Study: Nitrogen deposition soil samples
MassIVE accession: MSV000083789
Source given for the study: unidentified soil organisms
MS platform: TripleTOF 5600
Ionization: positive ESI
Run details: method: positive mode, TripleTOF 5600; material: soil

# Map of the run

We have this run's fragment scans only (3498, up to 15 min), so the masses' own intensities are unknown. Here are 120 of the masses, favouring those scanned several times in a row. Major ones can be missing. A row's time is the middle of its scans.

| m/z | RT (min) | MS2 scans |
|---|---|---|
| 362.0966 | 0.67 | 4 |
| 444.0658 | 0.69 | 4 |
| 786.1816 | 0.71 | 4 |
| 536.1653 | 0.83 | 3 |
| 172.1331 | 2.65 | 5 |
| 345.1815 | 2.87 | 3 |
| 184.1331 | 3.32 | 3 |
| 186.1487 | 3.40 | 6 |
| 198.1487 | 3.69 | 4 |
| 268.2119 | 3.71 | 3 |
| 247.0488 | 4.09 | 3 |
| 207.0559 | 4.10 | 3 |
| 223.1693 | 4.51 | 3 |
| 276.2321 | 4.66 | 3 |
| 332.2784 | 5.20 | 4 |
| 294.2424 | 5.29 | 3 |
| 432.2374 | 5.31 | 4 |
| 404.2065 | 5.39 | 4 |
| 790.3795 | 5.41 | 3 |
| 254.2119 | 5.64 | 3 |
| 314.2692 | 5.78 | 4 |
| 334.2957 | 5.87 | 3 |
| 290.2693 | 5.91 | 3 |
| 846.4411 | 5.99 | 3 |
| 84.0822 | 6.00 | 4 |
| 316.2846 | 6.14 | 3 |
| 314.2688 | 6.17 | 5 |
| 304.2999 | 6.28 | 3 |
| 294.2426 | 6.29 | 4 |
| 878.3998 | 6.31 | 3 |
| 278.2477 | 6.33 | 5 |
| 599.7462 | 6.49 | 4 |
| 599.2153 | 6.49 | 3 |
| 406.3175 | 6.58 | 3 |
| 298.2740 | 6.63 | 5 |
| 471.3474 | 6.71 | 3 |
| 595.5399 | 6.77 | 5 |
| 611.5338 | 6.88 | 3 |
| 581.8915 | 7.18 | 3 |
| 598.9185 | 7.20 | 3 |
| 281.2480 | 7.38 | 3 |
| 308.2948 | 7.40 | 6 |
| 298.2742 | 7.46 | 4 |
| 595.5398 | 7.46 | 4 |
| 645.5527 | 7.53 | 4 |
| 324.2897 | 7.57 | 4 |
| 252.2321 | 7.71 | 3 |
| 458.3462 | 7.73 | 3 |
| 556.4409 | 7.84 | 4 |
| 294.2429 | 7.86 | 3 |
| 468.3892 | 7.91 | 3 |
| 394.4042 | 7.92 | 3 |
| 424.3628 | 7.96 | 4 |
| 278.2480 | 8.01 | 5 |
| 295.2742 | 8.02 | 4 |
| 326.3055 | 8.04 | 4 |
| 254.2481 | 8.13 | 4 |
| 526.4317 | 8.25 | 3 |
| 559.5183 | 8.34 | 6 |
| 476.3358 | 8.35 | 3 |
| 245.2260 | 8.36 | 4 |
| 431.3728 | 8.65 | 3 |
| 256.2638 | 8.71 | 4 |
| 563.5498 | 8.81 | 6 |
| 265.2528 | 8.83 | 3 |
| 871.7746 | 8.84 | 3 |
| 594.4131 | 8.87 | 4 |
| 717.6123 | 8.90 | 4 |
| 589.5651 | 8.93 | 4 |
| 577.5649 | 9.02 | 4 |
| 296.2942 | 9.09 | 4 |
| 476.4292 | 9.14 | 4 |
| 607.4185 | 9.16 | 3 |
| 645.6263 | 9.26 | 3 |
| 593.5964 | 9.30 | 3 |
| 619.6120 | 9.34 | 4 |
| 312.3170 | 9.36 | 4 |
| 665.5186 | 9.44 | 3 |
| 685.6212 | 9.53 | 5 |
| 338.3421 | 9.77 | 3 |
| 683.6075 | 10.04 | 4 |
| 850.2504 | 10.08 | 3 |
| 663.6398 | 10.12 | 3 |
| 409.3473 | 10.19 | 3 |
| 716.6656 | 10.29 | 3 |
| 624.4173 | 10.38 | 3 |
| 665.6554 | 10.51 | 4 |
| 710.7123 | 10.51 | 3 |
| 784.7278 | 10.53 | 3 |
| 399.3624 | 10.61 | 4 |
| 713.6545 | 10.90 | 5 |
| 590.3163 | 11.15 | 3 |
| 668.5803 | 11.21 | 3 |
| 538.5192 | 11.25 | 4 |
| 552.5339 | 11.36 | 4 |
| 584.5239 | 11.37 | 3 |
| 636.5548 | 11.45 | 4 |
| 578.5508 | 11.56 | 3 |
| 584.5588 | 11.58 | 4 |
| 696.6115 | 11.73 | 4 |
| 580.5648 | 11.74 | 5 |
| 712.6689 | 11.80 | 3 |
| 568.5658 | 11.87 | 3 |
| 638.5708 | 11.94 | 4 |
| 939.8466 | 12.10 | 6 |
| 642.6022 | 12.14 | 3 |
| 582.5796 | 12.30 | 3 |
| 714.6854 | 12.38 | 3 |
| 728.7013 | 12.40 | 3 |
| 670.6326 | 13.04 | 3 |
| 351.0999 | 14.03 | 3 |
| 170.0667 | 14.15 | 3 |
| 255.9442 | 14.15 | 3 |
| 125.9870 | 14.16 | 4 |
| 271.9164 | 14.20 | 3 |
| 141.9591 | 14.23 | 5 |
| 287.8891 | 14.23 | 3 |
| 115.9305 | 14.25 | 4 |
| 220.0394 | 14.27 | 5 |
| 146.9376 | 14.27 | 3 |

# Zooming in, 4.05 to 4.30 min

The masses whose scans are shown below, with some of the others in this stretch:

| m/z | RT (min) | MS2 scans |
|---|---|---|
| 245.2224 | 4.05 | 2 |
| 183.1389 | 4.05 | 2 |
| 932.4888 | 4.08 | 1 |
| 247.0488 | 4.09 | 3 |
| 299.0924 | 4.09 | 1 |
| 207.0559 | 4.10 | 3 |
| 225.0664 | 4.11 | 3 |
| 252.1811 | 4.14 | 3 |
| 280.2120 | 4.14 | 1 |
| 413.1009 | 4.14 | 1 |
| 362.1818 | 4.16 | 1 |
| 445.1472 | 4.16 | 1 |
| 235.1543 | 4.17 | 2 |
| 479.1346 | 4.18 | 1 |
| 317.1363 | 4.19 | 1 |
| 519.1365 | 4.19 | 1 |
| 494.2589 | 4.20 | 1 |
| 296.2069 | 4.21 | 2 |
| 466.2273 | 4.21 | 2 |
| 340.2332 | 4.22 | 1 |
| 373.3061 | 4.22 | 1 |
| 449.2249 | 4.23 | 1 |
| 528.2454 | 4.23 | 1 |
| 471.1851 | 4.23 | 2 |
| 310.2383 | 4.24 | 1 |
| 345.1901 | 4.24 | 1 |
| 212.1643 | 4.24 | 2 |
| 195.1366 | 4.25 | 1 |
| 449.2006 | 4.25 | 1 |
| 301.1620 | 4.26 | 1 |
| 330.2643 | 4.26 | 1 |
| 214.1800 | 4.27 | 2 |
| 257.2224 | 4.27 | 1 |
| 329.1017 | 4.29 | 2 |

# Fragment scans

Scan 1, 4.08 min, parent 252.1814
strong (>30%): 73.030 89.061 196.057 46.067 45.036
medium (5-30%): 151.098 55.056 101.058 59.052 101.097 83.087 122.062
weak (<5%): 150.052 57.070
Ion formula probably C11H26NO5+. Another ion of the same compound would help confirm this. Some main peaks are unassigned, so the spectrum may be mixed.

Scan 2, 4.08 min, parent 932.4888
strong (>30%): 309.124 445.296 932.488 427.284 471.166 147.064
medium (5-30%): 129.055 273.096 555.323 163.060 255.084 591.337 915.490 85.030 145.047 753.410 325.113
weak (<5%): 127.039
Ion C45H74NO19+, likely [M+NH4]+ of C45H70O19; structure open.
Assigned peaks:
- 129.055 C6H9O3+
- 147.064 C6H11O4+
- 163.060 C6H11O5+
- 255.084 C12H15O6+
- 273.096 C12H17O7+
- 325.113 C12H21O10+
- 427.284 C27H39O4+
- 445.296 C27H41O5+
- 591.337 C29H51O12+
- 932.488 C45H74NO19+ precursor
Possible structures for C45H70O19 [M+NH4]+ (probability):
- C=C1CCC2(OC1)OC1CC3C4CC=C5CC(OC6OC(CO)C(OC7OC(CO)C(O)C(O)C7O)C(O)C6OC6OC(C)C(O)C(O)C6O)C(O)C(O)C5(C)C4CCC3(C)C1C2C: 14%
- not listed: 86%

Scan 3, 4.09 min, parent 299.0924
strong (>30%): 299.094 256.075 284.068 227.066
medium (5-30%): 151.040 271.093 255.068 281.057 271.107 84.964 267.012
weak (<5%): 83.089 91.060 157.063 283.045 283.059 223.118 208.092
Ion C17H15O5+, likely [M+H]+ of C17H14O5; structure open.
Assigned peaks:
- 151.040 C8H7O3+
- 299.094 C17H15O5+ precursor
Possible structures for C17H14O5 [M+H]+ (probability):
- COc1ccc(-c2cc(=O)c3c(C)cc(O)cc3o2)cc1O: 12%
- Apigenin dimethyl ether, COc1ccc(-c2cc(=O)c3c(O)cc(OC)cc3o2)cc1: 4%
- 5,7-dihydroxy-2-(3-methoxy-4-methylphenyl)chromen-4-one, COc1cc(-c2cc(=O)c3c(O)cc(O)cc3o2)ccc1C: 4%
- not listed: 80%

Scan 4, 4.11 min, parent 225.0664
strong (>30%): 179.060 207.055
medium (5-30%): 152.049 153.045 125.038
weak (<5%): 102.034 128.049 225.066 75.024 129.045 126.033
Level 2: phenazine-1-carboxylic acid | C13H8N2O2 | [M+H]+ | O=C(O)c1cccc2nc3ccccc3nc12.
Assigned peaks:
- 102.034 C7H4N+
- 128.049 C9H6N+
- 129.045 C8H5N2+
- 152.049 C11H6N+
- 179.060 C12H7N2+
- 207.055 C13H7N2O+
- 225.066 C13H9N2O2+ precursor

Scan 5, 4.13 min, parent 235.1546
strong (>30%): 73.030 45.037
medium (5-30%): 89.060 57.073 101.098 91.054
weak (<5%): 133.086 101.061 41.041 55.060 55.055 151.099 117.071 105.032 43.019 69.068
Ion C11H23O5+, likely [M+H]+ of C11H22O5; structure open. Some main peaks are unassigned, so the spectrum may be mixed.

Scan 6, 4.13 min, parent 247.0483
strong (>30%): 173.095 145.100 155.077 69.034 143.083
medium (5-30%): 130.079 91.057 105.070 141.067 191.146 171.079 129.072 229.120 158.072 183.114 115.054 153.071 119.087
Elutes with scan 4, and together they fit one molecule, C13H8N2O2, as [M+H]+ there and [M+Na]+ here. That would make the ion C13H8N2NaO2+.

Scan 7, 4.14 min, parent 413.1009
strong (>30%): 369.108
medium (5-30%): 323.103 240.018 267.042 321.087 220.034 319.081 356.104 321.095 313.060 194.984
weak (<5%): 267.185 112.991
Formula candidates: C17H21N2O8S+ 0.22. Precursor loses C6H10O4 to 267.042.

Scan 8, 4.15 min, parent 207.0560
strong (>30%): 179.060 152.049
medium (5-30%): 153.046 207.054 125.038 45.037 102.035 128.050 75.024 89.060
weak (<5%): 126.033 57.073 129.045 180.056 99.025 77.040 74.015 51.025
Elutes with scan 4, and together they fit one molecule, C13H8N2O2, as [M+H]+ there and [M+H-H2O]+ here. So this ion is probably C13H7N2O+.
Assigned peaks:
- 102.035 C7H4N+
- 152.049 C11H6N+
- 179.060 C12H7N2+
- 207.054 C13H7N2O+ precursor

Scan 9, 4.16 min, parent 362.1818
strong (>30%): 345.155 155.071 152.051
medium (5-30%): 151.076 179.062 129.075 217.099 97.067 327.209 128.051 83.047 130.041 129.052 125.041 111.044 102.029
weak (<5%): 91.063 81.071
Composition C16H28NO8+; not identified further. A better scan would help confirm this.
Assigned peaks:
- 111.044 C6H7O2+
- 151.076 C9H11O2+
- 152.051 C11H6N+
- 155.071 C8H11O3+
- 345.155 C16H25O8+

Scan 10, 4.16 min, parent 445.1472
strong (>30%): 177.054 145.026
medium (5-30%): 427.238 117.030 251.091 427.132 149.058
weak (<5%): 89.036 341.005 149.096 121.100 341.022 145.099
Formula candidates: C21H26NaO9+ 0.26.

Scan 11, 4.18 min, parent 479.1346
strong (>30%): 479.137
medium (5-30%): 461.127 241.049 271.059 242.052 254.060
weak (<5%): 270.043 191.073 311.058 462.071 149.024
Ion C26H23O9+, likely [M+H]+ of C26H22O9; structure open.
Assigned peaks:
- 149.024 C8H5O3+
- 241.049 C14H9O4+
- 271.059 C15H11O5+
- 311.058 C17H11O6+
- 461.127 C26H21O8+
- 479.137 C26H23O9+ precursor
Possible structures for C26H22O9 [M+H]+ (probability):
- COc1cc(C2Oc3ccc4c(=O)c(-c5ccc(O)cc5)coc4c3OC2CO)cc(OC)c1O (in silico): 5%
- COc1cc(C2Oc3cc(O)c4c(=O)cc(-c5ccccc5)oc4c3OC2CO)cc(OC)c1O (in silico): 5%
- COc1cc(C2Oc3cc4oc(-c5ccccc5)cc(=O)c4c(O)c3OC2CO)cc(OC)c1O (in silico): 4%
- COc1cc(C2Oc3ccc(C=C4Oc5cc(O)ccc5C4=O)cc3OC2CO)cc(OC)c1O: 3%
- COc1cc(C2Oc3cc4oc(-c5ccc(O)cc5)cc(=O)c4cc3OC2CO)cc(OC)c1O (in silico): 3%
- not listed: 80%

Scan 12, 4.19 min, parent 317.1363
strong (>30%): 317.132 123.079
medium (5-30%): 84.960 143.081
Composition C13H26KO6+; not identified further. Another ion of the same compound would help confirm this.

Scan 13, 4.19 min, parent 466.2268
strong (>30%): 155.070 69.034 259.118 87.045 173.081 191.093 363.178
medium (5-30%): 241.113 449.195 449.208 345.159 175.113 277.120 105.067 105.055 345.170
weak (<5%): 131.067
Tentatively CC(O)CC(=O)OC(C)CC(=O)OC(C)CC(=O)OC(C)CC(=O)OC(C)CC(=O)O (C20H32O11, [M+NH4]+). Class: Carboxylic acids and derivatives.
Assigned peaks:
- 69.034 C4H5O+
- 87.045 C4H7O2+
- 105.055 C4H9O3+
- 155.070 C8H11O3+
- 173.081 C8H13O4+
- 175.113 C12H15O+
- 191.093 C8H15O5+
- 259.118 C12H19O6+
Possible structures for C20H32O11 [M+NH4]+ (probability):
- CC(O)CC(=O)OC(C)CC(=O)OC(C)CC(=O)OC(C)CC(=O)OC(C)CC(=O)O: 68%
- not listed: 32%

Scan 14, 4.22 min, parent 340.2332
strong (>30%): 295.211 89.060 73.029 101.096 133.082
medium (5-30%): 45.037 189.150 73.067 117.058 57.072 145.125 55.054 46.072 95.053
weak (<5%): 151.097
Ion C15H34NO7+, likely [M+NH4]+ of C15H30O7; structure open.
Assigned peaks:
- 55.054 C4H7+
- 73.029 C3H5O2+
- 89.060 C4H9O2+
- 101.096 C6H13O+
- 151.097 C6H15O4+
- 189.150 C10H21O3+
- 295.211 C14H31O6+
Possible structures for C15H30O7 [M+NH4]+ (probability):
- CCCCOCCOCCOCCOCCOCCOC=O (in silico): 23%
- not listed: 77%

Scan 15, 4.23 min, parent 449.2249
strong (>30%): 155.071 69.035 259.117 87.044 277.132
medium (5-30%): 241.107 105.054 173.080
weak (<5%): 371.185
Fragments with one fitting formula: 105.054 C4H9O3+, 87.044 C4H7O2+.

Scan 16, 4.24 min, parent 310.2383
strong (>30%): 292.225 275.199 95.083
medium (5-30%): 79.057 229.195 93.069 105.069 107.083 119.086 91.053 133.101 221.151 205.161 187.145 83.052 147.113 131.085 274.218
Ion C18H32NO3+, likely [M+H]+ of C18H31NO3; structure open.
Assigned peaks:
- 91.053 C7H7+
- 93.069 C7H9+
- 105.069 C8H9+
- 119.086 C9H11+
- 131.085 C10H11+
- 133.101 C10H13+
- 229.195 C17H25+
- 274.218 C18H28NO+
- 275.199 C18H27O2+
- 292.225 C18H30NO2+

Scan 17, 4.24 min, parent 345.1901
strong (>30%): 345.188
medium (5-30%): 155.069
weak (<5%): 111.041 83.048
Elutes with scan 14, and the two masses fit one molecule, C15H30O7, as [M+NH4]+ there and [M+Na]+ here. The ion is then C15H30NaO7+.
Assigned peaks:
- 111.041 C4H8NaO2+
- 345.188 C15H30NaO7+ precursor

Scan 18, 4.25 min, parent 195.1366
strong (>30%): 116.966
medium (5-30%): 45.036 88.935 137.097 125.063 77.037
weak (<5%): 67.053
Composition C12H19O2+; not identified further. A better scan would help confirm this. Some main peaks are unassigned, so the spectrum may be mixed.

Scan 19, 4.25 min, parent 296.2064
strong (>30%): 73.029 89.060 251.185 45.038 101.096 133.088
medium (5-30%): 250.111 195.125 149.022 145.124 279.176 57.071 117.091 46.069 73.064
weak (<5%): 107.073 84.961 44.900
Composition C13H30NO6+; not identified further.
Assigned peaks:
- 57.071 C4H9+
- 73.029 C3H5O2+
- 73.064 C4H9O+
- 89.060 C4H9O2+
- 101.096 C6H13O+
- 117.091 C6H13O2+
- 251.185 C12H27O5+

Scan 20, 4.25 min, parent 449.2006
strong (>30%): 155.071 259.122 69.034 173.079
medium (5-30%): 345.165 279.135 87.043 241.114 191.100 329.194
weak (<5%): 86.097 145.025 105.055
Elutes with scan 13, and the two masses fit one molecule, C20H32O11, as [M+NH4]+ there and [M+H]+ here. That would make the ion C20H33O11+.
Assigned peaks:
- 69.034 C4H5O+
- 87.043 C4H7O2+
- 155.071 C8H11O3+
- 173.079 C8H13O4+
- 329.194 C17H29O6+

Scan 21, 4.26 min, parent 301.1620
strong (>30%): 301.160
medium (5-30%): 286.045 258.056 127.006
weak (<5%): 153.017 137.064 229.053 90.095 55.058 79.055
Composition C13H26NaO6+; not identified further. Another ion of the same compound would help confirm this.

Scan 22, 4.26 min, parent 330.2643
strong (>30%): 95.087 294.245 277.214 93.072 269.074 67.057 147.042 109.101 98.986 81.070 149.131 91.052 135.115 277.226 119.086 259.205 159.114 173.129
Composition C18H36NO4+; not identified further. Some main peaks are unassigned, so the spectrum may be mixed.

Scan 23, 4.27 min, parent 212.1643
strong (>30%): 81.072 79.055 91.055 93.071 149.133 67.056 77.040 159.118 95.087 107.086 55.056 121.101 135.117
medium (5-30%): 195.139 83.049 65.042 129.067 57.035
Composition C12H22NO2+; not identified further.
Assigned peaks:
- 57.035 C3H5O+
- 77.040 C6H5+
- 79.055 C6H7+
- 83.049 C5H7O+
- 91.055 C7H7+
- 93.071 C7H9+
- 95.087 C7H11+
- 107.086 C8H11+
- 121.101 C9H13+
- 135.117 C10H15+
- 149.133 C11H17+
- 195.139 C12H19O2+

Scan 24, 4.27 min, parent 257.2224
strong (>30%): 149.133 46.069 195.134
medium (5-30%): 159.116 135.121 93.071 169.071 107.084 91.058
Fragments with one fitting formula: 149.133 C11H17+.

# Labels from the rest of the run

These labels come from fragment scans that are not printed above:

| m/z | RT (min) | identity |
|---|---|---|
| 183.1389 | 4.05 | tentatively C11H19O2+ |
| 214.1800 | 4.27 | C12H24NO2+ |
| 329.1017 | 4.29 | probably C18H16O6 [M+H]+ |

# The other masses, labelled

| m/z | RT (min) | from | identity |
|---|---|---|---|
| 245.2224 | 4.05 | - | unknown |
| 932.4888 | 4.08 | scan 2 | probably C45H70O19 [M+NH4]+ |
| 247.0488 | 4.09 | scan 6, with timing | probably [M+Na]+ of the molecule that gives 225.0664 (putatively phenazine-1-carboxylic acid) |
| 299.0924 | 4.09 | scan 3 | probably C17H14O5 [M+H]+ |
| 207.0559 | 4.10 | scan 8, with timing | probably [M+H-H2O]+ of the molecule that gives 225.0664 (putatively phenazine-1-carboxylic acid) |
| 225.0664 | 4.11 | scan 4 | putatively phenazine-1-carboxylic acid, C13H8N2O2 [M+H]+ |
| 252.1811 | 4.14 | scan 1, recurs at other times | tentatively C11H26NO5+ (the spectrum may be mixed) (perhaps background, or a peak's tail) |
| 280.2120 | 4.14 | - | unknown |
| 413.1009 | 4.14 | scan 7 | unknown |
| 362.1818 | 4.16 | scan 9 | probably C16H28NO8+ |
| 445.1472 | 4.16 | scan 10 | unknown |
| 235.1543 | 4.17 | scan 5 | probably C11H22O5 [M+H]+ (the spectrum may be mixed) |
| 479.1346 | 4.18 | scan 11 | probably C26H22O9 [M+H]+ |
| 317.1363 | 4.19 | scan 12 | probably C13H26KO6+ |
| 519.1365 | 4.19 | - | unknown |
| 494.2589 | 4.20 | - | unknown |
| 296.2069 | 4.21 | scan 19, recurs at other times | C13H30NO6+ (perhaps background, or a peak's tail) |
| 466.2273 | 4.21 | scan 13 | tentatively CC(O)CC(=O)OC(C)CC(=O)OC(C)CC(=O)OC(C)CC(=O)OC(C)CC(=O)O, C20H32O11 [M+NH4]+ |
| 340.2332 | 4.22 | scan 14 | probably C15H30O7 [M+NH4]+ |
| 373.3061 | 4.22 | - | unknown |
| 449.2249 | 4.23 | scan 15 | unknown |
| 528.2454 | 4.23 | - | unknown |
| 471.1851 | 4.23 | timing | probably [M+Na]+ of the molecule that gives 466.2273 (C20H32O11) |
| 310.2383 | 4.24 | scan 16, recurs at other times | probably C18H31NO3 [M+H]+ (perhaps background, or a peak's tail) |
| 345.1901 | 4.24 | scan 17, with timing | probably [M+Na]+ of the molecule that gives 340.2332 (C15H30O7) |
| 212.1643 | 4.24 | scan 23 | C12H22NO2+ |
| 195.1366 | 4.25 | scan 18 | probably C12H19O2+ (the spectrum may be mixed) |
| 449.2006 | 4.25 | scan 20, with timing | probably [M+H]+ of the molecule that gives 466.2273 (C20H32O11) |
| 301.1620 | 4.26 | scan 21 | probably C13H26NaO6+ |
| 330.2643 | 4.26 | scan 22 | probably C18H36NO4+ (the spectrum may be mixed) |
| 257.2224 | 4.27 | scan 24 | unknown |

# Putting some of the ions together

- At 4.11 min, 3 masses probably come from one molecule, putatively phenazine-1-carboxylic acid (C13H8N2O2): 225.0664 [M+H]+, 247.0488 [M+Na]+ and 207.0559 [M+H-H2O]+.
- At 4.21 min, 3 masses probably come from one molecule, tentatively CC(O)CC(=O)OC(C)CC(=O)OC(C)CC(=O)OC(C)CC(=O)OC(C)CC(=O)O (C20H32O11): 466.2273 [M+NH4]+, 449.2006 [M+H]+ and 471.1851 [M+Na]+.
- At 4.22 min, 2 masses probably come from one molecule, C15H30O7: 340.2332 [M+NH4]+ and 345.1901 [M+Na]+.